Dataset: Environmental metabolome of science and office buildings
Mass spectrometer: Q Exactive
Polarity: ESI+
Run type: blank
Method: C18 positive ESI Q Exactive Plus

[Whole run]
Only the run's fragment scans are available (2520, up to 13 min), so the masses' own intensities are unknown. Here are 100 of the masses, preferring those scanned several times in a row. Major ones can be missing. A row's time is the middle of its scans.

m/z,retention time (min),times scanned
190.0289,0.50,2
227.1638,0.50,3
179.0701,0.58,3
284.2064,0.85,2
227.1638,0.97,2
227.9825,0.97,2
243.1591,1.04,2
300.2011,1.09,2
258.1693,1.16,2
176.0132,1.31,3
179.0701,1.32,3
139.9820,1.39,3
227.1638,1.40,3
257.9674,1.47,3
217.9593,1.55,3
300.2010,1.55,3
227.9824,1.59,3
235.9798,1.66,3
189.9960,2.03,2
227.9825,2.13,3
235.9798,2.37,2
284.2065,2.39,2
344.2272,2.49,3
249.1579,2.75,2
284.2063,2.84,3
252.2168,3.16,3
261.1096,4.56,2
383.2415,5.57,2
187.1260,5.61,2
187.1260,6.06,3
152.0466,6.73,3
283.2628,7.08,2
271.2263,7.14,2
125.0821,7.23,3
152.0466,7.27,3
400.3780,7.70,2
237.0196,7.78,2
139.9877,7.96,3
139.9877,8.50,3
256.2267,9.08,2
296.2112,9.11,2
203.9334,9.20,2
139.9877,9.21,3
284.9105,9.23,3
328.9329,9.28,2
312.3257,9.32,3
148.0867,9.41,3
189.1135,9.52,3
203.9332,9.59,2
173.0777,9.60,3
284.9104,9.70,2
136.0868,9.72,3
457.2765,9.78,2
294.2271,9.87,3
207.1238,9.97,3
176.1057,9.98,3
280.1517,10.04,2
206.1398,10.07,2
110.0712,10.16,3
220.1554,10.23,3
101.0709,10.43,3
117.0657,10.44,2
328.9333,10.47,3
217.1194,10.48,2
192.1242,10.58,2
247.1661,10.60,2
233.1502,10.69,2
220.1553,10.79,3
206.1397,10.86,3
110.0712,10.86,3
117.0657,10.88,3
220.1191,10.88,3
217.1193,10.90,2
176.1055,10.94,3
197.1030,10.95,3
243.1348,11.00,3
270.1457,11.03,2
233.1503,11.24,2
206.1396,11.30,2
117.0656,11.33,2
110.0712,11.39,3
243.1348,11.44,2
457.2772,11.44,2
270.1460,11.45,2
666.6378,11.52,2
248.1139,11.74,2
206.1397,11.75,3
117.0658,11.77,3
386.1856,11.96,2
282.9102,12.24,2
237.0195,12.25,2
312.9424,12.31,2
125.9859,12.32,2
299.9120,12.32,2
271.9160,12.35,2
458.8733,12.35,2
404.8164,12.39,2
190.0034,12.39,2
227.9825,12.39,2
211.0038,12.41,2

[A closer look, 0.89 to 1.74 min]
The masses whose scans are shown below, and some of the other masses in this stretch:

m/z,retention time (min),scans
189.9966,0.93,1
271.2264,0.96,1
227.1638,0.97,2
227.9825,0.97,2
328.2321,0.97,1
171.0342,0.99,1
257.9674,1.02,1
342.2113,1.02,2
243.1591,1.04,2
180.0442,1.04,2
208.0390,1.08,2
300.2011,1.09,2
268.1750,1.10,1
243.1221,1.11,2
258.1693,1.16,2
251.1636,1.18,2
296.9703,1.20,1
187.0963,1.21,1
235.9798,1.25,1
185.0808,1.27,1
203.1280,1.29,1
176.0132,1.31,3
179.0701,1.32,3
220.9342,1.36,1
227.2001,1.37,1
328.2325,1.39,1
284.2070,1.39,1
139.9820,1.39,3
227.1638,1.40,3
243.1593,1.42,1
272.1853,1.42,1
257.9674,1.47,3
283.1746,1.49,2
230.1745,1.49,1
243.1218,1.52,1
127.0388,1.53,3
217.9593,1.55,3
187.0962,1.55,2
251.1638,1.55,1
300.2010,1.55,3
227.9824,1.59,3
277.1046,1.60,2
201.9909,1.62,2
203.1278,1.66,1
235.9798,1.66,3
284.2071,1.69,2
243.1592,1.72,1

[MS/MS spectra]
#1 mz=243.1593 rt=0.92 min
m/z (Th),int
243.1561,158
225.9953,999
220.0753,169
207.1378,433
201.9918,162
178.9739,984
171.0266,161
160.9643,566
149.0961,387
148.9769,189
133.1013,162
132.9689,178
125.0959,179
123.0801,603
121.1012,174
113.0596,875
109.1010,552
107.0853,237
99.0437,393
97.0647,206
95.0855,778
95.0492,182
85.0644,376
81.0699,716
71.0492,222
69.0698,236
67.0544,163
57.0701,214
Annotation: Best ion formula, uncertain: C13H23O4+. Another ion of the same compound would help confirm this. Estimated probability 0.85.
Fragment ions: 57.0701 C4H9+ loss of C9H14O4; 67.0544 C5H7+ loss of C8H16O4; 69.0698 C5H9+ loss of C8H14O4; 71.0492 C4H7O+ loss of C9H16O3; 81.0699 C6H9+ loss of C7H14O4; 85.0644 C5H9O+ loss of C8H14O3; 95.0492 C6H7O+ loss of C7H16O3; 95.0855 C7H11+ loss of C6H12O4; 97.0647 C6H9O+ loss of C7H14O3; 99.0437 C5H7O2+ loss of C8H16O2; 107.0853 C8H11+ loss of C5H12O4; 109.1010 C8H13+ loss of C5H10O4; 113.0596 C6H9O2+ loss of C7H14O2; 121.1012 C9H13+ loss of C4H10O4; 123.0801 C8H11O+ loss of C5H12O3; 125.0959 C8H13O+ loss of C5H10O3; 133.1013 C10H13+; 149.0961 C10H13O+; 207.1378 C13H19O2+ loss of 2 H2O; 243.1561 C13H23O4+ (precursor)

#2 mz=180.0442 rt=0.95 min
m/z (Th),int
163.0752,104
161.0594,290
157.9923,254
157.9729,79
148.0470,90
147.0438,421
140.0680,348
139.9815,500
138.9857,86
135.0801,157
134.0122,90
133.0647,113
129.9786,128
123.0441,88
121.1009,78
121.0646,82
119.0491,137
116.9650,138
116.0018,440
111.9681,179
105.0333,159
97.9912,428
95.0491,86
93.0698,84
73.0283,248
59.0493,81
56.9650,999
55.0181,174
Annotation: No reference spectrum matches. No confident formula. Low-mass fragments fit 73.0283 C3H5O2+, 59.0493 C3H7O+, 55.0181 C3H3O+.

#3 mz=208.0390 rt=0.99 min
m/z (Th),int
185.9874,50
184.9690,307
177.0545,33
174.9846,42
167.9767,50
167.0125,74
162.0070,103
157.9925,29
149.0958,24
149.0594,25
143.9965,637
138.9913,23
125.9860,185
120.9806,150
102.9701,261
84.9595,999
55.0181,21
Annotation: Probably not a sample metabolite as such: calcium adduct ion, CaC7H10N3O2+. Estimated probability 0.66.

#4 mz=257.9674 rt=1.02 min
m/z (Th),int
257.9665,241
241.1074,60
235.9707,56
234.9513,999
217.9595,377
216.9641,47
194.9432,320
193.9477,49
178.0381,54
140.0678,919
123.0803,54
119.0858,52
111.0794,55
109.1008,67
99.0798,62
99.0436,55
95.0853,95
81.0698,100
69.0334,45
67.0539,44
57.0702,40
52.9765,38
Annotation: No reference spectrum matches. No confident formula.

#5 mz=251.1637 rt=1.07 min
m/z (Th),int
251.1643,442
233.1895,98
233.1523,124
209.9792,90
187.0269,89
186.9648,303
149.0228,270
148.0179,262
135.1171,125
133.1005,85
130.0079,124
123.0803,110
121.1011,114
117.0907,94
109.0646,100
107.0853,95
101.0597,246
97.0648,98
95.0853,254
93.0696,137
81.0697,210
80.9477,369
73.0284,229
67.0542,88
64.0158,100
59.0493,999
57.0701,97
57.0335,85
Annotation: Composition C15H23O3+; not identified further. Estimated probability 1.00.
Fragment ions: 57.0335 C3H5O+ loss of C12H18O2; 57.0701 C4H9+ loss of C11H14O3; 59.0493 C3H7O+ loss of C12H16O2; 67.0542 C5H7+ loss of C10H16O3; 73.0284 C3H5O2+ loss of C12H18O; 81.0697 C6H9+ loss of C9H14O3; 93.0696 C7H9+ loss of C8H14O3; 95.0853 C7H11+ loss of C8H12O3; 97.0648 C6H9O+ loss of C9H14O2; 101.0597 C5H9O2+ loss of C10H14O; 107.0853 C8H11+ loss of C7H12O3; 109.0646 C7H9O+ loss of C8H14O2; 117.0907 C6H13O2+ loss of C9H10O; 121.1011 C9H13+ loss of C6H10O3; 123.0803 C8H11O+ loss of C7H12O2; 133.1005 C10H13+ loss of C5H10O3; 135.1171 C10H15+ loss of C5H8O3; 233.1523 C15H21O2+ loss of H2O; 251.1643 C15H23O3+ (precursor)

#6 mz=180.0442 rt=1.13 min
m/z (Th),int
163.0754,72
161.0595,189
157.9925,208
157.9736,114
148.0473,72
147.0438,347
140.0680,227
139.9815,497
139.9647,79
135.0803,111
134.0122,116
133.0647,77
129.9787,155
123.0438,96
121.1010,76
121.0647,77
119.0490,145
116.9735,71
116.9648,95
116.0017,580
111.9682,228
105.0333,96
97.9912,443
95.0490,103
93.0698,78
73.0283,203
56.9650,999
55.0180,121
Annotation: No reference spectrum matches. No confident formula. Low-mass fragments fit 73.0283 C3H5O2+, 55.0180 C3H3O+.

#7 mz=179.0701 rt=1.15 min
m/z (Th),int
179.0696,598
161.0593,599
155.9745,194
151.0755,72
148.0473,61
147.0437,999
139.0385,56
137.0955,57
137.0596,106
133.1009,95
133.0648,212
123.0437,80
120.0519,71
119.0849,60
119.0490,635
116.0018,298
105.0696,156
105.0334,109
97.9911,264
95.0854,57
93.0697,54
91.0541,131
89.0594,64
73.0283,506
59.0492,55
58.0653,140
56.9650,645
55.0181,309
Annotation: C10H11O3+; most likely C10H10O3 as [M+H]+. No structure assigned. Estimated probability 0.96.
Candidates for C10H10O3 [M+H]+, with the chance of each: Coniferyl aldehyde, COc1cc(C=CC=O)ccc1O 0.16; 3-(3-hydroxy-4-methoxyphenyl)prop-2-enal, COc1ccc(C=CC=O)cc1O 0.05; Methyl 4-hydroxycinnamate, COC(=O)C=Cc1ccc(O)cc1 0.05; none of these 0.74
Fragment ions: 55.0181 C3H3O+ loss of C7H8O2; 59.0492 C3H7O+ loss of C7H4O2; 73.0283 C3H5O2+ loss of C7H6O; 91.0541 C7H7+ loss of C3H4O3; 93.0697 C7H9+ loss of C3H2O3; 95.0854 C7H11+ loss of C3O3; 105.0334 C7H5O+ loss of C3H6O2; 105.0696 C8H9+ loss of C2H2O3; 119.0490 C8H7O+ loss of C2H4O2; 123.0437 C7H7O2+ loss of C3H4O; 133.0648 C9H9O+ loss of CH2O2; 137.0596 C8H9O2+ loss of C2H2O; 139.0385 C7H7O3+ loss of C3H4; 147.0437 C9H7O2+ loss of CH4O; 151.0755 C9H11O2+ loss of CO; 161.0593 C10H9O2+ loss of H2O; 179.0696 C10H11O3+ (precursor)

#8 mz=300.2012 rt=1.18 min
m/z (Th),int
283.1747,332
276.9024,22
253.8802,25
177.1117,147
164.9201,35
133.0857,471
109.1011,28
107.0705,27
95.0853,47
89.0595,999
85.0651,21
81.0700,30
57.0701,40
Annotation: C12H26O7, seen as [M+NH4]+; assigned to Hexaethylene glycol, OCCOCCOCCOCCOCCOCCO. Estimated probability 0.93.
Candidates for C12H26O7 [M+NH4]+, with the chance of each: Hexaethylene glycol, OCCOCCOCCOCCOCCOCCO 0.93; none of these 0.07
Fragment ions: 89.0595 C4H9O2+ (*CCOCCO); 95.0853 C7H11+; 133.0857 C6H13O3+ (*CCOCCOCCO); 283.1747 C12H27O7+ loss of NH3

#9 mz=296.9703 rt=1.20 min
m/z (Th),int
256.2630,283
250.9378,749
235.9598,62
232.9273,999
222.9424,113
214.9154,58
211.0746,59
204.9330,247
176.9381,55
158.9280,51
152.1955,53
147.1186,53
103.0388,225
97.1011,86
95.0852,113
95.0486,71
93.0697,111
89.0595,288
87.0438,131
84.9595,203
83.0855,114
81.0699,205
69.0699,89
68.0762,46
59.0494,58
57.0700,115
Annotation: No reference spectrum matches. No confident formula. Low-mass fragments fit 95.0852 C7H11+, 95.0486 C6H7O+, 93.0697 C7H9+, 89.0595 C4H9O2+, 87.0438 C4H7O2+, 83.0855 C6H11+, 81.0699 C6H9+, 69.0699 C5H9+, 59.0494 C3H7O+, 57.0700 C4H9+.

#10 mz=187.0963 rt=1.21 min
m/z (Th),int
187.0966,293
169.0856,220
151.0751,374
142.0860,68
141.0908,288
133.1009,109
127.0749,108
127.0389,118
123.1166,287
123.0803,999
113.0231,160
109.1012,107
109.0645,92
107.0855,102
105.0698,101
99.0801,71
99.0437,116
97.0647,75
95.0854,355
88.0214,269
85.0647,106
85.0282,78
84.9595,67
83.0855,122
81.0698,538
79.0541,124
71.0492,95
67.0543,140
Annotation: Composition C9H15O4+; not identified further. Estimated probability 1.00.
Fragment ions: 67.0543 C5H7+ loss of C4H8O4; 71.0492 C4H7O+ loss of C5H8O3; 79.0541 C6H7+ loss of C3H8O4; 81.0698 C6H9+ loss of C3H6O4; 83.0855 C6H11+ loss of C3H4O4; 85.0282 C4H5O2+ loss of C5H10O2; 85.0647 C5H9O+ loss of C4H6O3; 95.0854 C7H11+ loss of C2H4O4; 97.0647 C6H9O+ loss of C3H6O3; 99.0437 C5H7O2+ loss of C4H8O2; 99.0801 C6H11O+ loss of C3H4O3; 105.0698 C8H9+; 107.0855 C8H11+ loss of CH4O4; 109.0645 C7H9O+ loss of C2H6O3; 109.1012 C8H13+ loss of CH2O4; 113.0231 C5H5O3+ loss of C4H10O; 123.0803 C8H11O+ loss of CH2O2 + H2O; 127.0389 C6H7O3+ loss of C3H8O; 127.0749 C7H11O2+ loss of C2H4O2; 141.0908 C8H13O2+ loss of CH2O2; 151.0751 C9H11O2+ loss of 2 H2O; 169.0856 C9H13O3+ loss of H2O; 187.0966 C9H15O4+ (precursor)

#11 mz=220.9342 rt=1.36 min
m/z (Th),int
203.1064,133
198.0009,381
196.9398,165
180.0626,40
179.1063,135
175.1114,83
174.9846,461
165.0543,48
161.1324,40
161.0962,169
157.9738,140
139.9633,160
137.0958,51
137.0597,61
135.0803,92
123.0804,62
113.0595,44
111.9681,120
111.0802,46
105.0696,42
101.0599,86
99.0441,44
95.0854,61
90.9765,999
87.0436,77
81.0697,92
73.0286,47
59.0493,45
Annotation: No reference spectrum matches. No confident formula.

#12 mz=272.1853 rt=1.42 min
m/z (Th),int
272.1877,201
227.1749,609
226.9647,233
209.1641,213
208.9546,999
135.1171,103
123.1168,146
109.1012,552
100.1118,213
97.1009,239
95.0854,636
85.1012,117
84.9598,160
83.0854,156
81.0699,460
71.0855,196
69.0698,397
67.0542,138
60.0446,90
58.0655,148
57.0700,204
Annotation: C14H26NO4+; most likely C14H25NO4 as [M+H]+. No structure assigned. This scan alone may not settle the call. Estimated probability 0.85.
Candidates for C14H25NO4 [M+H]+, with the chance of each: CC1(C)CC(OC(=O)CCCC(=O)O)CC(C)(C)N1 0.30; COC(=O)CCC(=O)OC1CC(C)(C)NC(C)(C)C1 0.21; CC(CC(=O)OC1CC(C)(C)NC(C)(C)C1)C(=O)O 0.06; none of these 0.43
Fragment ions: 57.0700 C4H9+; 58.0655 C3H8N+; 60.0446 C2H6NO+; 67.0542 C5H7+; 69.0698 C5H9+; 71.0855 C5H11+; 81.0699 C6H9+ loss of C8H17NO4; 83.0854 C6H11+ loss of C8H15NO4; 85.1012 C6H13+ loss of C8H13NO4; 95.0854 C7H11+ loss of C7H15NO4; 97.1009 C7H13+ loss of C7H13NO4; 100.1118 C6H14N+ loss of C8H12O4; 109.1012 C8H13+ loss of C6H13NO4; 123.1168 C9H15+ loss of C5H11NO4; 135.1171 C10H15+ loss of C4H11NO4; 272.1877 C14H26NO4+ (precursor)

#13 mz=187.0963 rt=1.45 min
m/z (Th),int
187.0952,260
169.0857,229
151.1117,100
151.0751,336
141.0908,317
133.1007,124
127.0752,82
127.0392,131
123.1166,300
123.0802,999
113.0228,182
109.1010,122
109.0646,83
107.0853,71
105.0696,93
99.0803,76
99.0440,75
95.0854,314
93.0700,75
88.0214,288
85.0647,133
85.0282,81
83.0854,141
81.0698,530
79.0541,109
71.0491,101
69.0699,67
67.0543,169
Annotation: Composition C9H15O4+; not identified further. Estimated probability 1.00.
Fragment ions: 67.0543 C5H7+ loss of C4H8O4; 69.0699 C5H9+ loss of C4H6O4; 71.0491 C4H7O+ loss of C5H8O3; 79.0541 C6H7+ loss of C3H8O4; 81.0698 C6H9+ loss of C3H6O4; 83.0854 C6H11+ loss of C3H4O4; 85.0282 C4H5O2+ loss of C5H10O2; 85.0647 C5H9O+ loss of C4H6O3; 93.0700 C7H9+ loss of C2H6O4; 95.0854 C7H11+ loss of C2H4O4; 99.0440 C5H7O2+ loss of C4H8O2; 99.0803 C6H11O+ loss of C3H4O3; 105.0696 C8H9+; 107.0853 C8H11+ loss of CH4O4; 109.0646 C7H9O+ loss of C2H6O3; 109.1010 C8H13+ loss of CH2O4; 113.0228 C5H5O3+ loss of C4H10O; 123.0802 C8H11O+ loss of CH2O2 + H2O; 127.0392 C6H7O3+ loss of C3H8O; 127.0752 C7H11O2+ loss of C2H4O2; 141.0908 C8H13O2+ loss of CH2O2; 151.0751 C9H11O2+ loss of 2 H2O; 169.0857 C9H13O3+ loss of H2O; 187.0952 C9H15O4+ (precursor)

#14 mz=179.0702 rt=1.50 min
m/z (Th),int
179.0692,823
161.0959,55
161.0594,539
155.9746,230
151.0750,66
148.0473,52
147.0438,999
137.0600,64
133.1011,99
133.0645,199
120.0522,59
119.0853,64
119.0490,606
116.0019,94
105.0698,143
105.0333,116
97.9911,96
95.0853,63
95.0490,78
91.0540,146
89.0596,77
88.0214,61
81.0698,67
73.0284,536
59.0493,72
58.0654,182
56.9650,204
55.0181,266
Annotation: C10H11O3+; most likely C10H10O3 as [M+H]+. No structure assigned. Estimated probability 0.95.
Fragment ions: 55.0181 C3H3O+ loss of C7H8O2; 59.0493 C3H7O+ loss of C7H4O2; 73.0284 C3H5O2+ loss of C7H6O; 81.0698 C6H9+ loss of C4H2O3; 91.0540 C7H7+ loss of C3H4O3; 95.0490 C6H7O+ loss of C4H4O2; 95.0853 C7H11+ loss of C3O3; 105.0333 C7H5O+ loss of C3H6O2; 105.0698 C8H9+ loss of C2H2O3; 119.0490 C8H7O+ loss of C2H4O2; 133.0645 C9H9O+ loss of CH2O2; 137.0600 C8H9O2+ loss of C2H2O; 147.0438 C9H7O2+ loss of CH4O; 151.0750 C9H11O2+ loss of CO; 161.0594 C10H9O2+ loss of H2O; 179.0692 C10H11O3+ (precursor)

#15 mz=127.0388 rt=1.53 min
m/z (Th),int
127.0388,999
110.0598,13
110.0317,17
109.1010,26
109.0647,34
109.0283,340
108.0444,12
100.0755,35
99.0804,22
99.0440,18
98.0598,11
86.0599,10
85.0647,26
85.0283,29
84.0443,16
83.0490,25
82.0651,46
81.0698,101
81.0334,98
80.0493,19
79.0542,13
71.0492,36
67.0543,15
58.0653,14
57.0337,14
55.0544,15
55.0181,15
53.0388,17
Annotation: Composition C6H7O3+; not identified further. Estimated probability 1.00.
Fragment ions: 53.0388 C4H5+ loss of C2H2O3; 55.0181 C3H3O+ loss of C3H4O2; 55.0544 C4H7+ loss of C2O3; 57.0337 C3H5O+ loss of C3H2O2; 71.0492 C4H7O+ loss of C2O2; 81.0334 C5H5O+ loss of CH2O2; 83.0490 C5H7O+ loss of CO2; 85.0283 C4H5O2+ loss of C2H2O; 99.0440 C5H7O2+ loss of CO; 109.0283 C6H5O2+ loss of H2O; 127.0388 C6H7O3+ (precursor)

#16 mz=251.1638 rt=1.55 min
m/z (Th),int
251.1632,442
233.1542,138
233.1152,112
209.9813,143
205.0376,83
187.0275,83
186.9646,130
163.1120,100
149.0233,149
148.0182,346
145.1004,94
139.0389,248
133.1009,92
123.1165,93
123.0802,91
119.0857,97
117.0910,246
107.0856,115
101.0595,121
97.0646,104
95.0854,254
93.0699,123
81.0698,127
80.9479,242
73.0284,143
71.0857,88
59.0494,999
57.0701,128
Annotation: C15H23O3+; most likely C15H22O3 as [M+H]+. No structure assigned. Estimated probability 0.95.
Fragment ions: 57.0701 C4H9+ loss of C11H14O3; 59.0494 C3H7O+ loss of C12H16O2; 71.0857 C5H11+ loss of C10H12O3; 73.0284 C3H5O2+ loss of C12H18O; 81.0698 C6H9+ loss of C9H14O3; 93.0699 C7H9+ loss of C8H14O3; 95.0854 C7H11+ loss of C8H12O3; 97.0646 C6H9O+ loss of C9H14O2; 101.0595 C5H9O2+ loss of C10H14O; 107.0856 C8H11+ loss of C7H12O3; 117.0910 C6H13O2+ loss of C9H10O; 119.0857 C9H11+ loss of C6H12O3; 123.0802 C8H11O+ loss of C7H12O2; 123.1165 C9H15+ loss of C6H8O3; 133.1009 C10H13+ loss of C5H10O3; 139.0389 C7H7O3+ loss of C8H16; 145.1004 C11H13+ loss of C4H10O3; 163.1120 C11H15O+ loss of C4H8O2; 233.1542 C15H21O2+ loss of H2O; 251.1632 C15H23O3+ (precursor)

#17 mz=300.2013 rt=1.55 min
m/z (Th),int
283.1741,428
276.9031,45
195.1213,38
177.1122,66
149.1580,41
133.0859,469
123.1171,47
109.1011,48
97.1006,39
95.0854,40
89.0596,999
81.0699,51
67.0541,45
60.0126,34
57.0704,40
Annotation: C12H26O7, seen as [M+NH4]+; assigned to Hexaethylene glycol, OCCOCCOCCOCCOCCOCCO. Estimated probability 0.92. Likely class: Organooxygen compounds.
Candidates for C12H26O7 [M+NH4]+, with the chance of each: Hexaethylene glycol, OCCOCCOCCOCCOCCOCCO 0.92; none of these 0.08
Fragment ions: 67.0541 C5H7+; 81.0699 C6H9+; 89.0596 C4H9O2+ (*CCOCCO); 109.1011 C8H13+; 123.1171 C9H15+; 133.0859 C6H13O3+ (*CCOCCOCCO); 283.1741 C12H27O7+ loss of NH3

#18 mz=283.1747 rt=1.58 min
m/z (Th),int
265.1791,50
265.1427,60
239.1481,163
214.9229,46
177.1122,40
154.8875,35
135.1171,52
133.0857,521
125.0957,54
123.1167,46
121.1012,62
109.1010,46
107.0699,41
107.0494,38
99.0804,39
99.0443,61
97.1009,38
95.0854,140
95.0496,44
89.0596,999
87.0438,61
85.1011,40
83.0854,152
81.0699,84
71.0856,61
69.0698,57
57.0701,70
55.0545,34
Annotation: Composition C12H27O7+; not identified further. Estimated probability 1.00. Likely class: Organooxygen compounds.
Fragment ions: 57.0701 C4H9+; 69.0698 C5H9+; 71.0856 C5H11+; 81.0699 C6H9+; 83.0854 C6H11+; 85.1011 C6H13+ loss of C6H14O7; 87.0438 C4H7O2+; 89.0596 C4H9O2+ loss of C8H18O5; 95.0496 C6H7O+; 95.0854 C7H11+; 99.0443 C5H7O2+; 107.0699 C4H11O3+ loss of C8H16O4; 109.1010 C8H13+; 121.1012 C9H13+; 123.1167 C9H15+; 125.0957 C8H13O+; 133.0857 C6H13O3+ loss of C6H14O4; 135.1171 C10H15+; 239.1481 C10H23O6+ loss of C2H4O

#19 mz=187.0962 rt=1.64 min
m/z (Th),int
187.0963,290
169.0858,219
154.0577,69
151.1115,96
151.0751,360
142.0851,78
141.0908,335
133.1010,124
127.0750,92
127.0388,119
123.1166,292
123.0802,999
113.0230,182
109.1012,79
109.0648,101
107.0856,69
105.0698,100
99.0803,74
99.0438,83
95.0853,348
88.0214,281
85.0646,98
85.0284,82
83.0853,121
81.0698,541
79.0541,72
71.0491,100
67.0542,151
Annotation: Composition C9H15O4+; not identified further. Estimated probability 1.00.
Fragment ions: 67.0542 C5H7+ loss of C4H8O4; 71.0491 C4H7O+ loss of C5H8O3; 79.0541 C6H7+ loss of C3H8O4; 81.0698 C6H9+ loss of C3H6O4; 83.0853 C6H11+ loss of C3H4O4; 85.0284 C4H5O2+ loss of C5H10O2; 85.0646 C5H9O+ loss of C4H6O3; 95.0853 C7H11+ loss of C2H4O4; 99.0438 C5H7O2+ loss of C4H8O2; 99.0803 C6H11O+ loss of C3H4O3; 105.0698 C8H9+; 107.0856 C8H11+ loss of CH4O4; 109.0648 C7H9O+ loss of C2H6O3; 109.1012 C8H13+ loss of CH2O4; 113.0230 C5H5O3+ loss of C4H10O; 123.0802 C8H11O+ loss of CH2O2 + H2O; 127.0388 C6H7O3+ loss of C3H8O; 127.0750 C7H11O2+ loss of C2H4O2; 141.0908 C8H13O2+ loss of CH2O2; 151.0751 C9H11O2+ loss of 2 H2O; 169.0858 C9H13O3+ loss of H2O; 187.0963 C9H15O4+ (precursor)

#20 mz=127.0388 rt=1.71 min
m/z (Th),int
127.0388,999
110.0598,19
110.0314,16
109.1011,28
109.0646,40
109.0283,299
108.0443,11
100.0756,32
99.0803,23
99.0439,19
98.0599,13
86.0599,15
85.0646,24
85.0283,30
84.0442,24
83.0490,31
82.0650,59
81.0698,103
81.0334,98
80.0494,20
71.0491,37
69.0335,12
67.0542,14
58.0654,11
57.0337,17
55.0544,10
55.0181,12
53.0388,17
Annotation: Composition C6H7O3+; not identified further. Estimated probability 1.00.
Fragment ions: 53.0388 C4H5+ loss of C2H2O3; 57.0337 C3H5O+ loss of C3H2O2; 69.0335 C4H5O+ loss of C2H2O2; 71.0491 C4H7O+ loss of C2O2; 81.0334 C5H5O+ loss of CH2O2; 83.0490 C5H7O+ loss of CO2; 85.0283 C4H5O2+ loss of C2H2O; 99.0439 C5H7O2+ loss of CO; 109.0283 C6H5O2+ loss of H2O; 127.0388 C6H7O3+ (precursor)

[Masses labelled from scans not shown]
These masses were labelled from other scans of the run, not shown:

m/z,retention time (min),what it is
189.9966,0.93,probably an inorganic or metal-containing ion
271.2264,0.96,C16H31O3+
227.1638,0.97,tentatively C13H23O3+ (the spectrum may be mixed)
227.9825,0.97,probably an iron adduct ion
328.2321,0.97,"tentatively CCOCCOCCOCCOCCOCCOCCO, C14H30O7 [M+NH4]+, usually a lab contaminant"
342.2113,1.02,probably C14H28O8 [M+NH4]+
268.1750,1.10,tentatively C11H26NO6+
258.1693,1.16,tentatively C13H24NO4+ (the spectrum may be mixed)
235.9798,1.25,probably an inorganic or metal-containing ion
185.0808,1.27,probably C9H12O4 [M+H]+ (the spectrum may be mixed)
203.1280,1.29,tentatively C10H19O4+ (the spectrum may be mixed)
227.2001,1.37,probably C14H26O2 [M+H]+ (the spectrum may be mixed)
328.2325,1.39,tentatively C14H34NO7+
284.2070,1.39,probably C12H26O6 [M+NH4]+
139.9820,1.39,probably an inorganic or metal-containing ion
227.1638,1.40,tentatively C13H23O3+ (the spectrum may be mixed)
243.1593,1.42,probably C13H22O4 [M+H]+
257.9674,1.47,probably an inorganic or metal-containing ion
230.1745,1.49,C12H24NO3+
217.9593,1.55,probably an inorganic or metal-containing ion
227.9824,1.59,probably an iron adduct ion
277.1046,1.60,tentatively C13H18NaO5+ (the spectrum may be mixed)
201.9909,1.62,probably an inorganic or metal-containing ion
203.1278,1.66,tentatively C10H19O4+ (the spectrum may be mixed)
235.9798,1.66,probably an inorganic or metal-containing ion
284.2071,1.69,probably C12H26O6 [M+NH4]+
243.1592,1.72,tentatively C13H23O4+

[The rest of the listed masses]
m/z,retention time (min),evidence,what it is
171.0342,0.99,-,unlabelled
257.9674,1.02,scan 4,unlabelled
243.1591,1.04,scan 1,tentatively C13H23O4+
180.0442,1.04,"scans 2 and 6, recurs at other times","unlabelled (perhaps background, or a peak's tail)"
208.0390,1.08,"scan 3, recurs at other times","probably a calcium adduct ion (perhaps background, or a peak's tail)"
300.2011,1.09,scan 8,"Hexaethylene glycol, C12H26O7 [M+NH4]+, usually a lab contaminant"
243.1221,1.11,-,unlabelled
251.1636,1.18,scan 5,C15H23O3+
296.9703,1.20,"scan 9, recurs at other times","unlabelled (perhaps background, or a peak's tail)"
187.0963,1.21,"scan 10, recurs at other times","C9H15O4+ (perhaps background, or a peak's tail)"
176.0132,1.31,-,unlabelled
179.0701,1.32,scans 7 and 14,probably C10H10O3 [M+H]+
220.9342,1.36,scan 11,unlabelled
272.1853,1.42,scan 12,probably C14H25NO4 [M+H]+
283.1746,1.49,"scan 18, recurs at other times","C12H27O7+ (perhaps background, or a peak's tail)"
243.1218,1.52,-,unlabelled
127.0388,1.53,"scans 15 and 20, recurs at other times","C6H7O3+ (perhaps background, or a peak's tail)"
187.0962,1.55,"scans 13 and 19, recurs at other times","C9H15O4+ (perhaps background, or a peak's tail)"
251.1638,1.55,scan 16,probably C15H22O3 [M+H]+
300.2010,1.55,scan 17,"Hexaethylene glycol, C12H26O7 [M+NH4]+, usually a lab contaminant"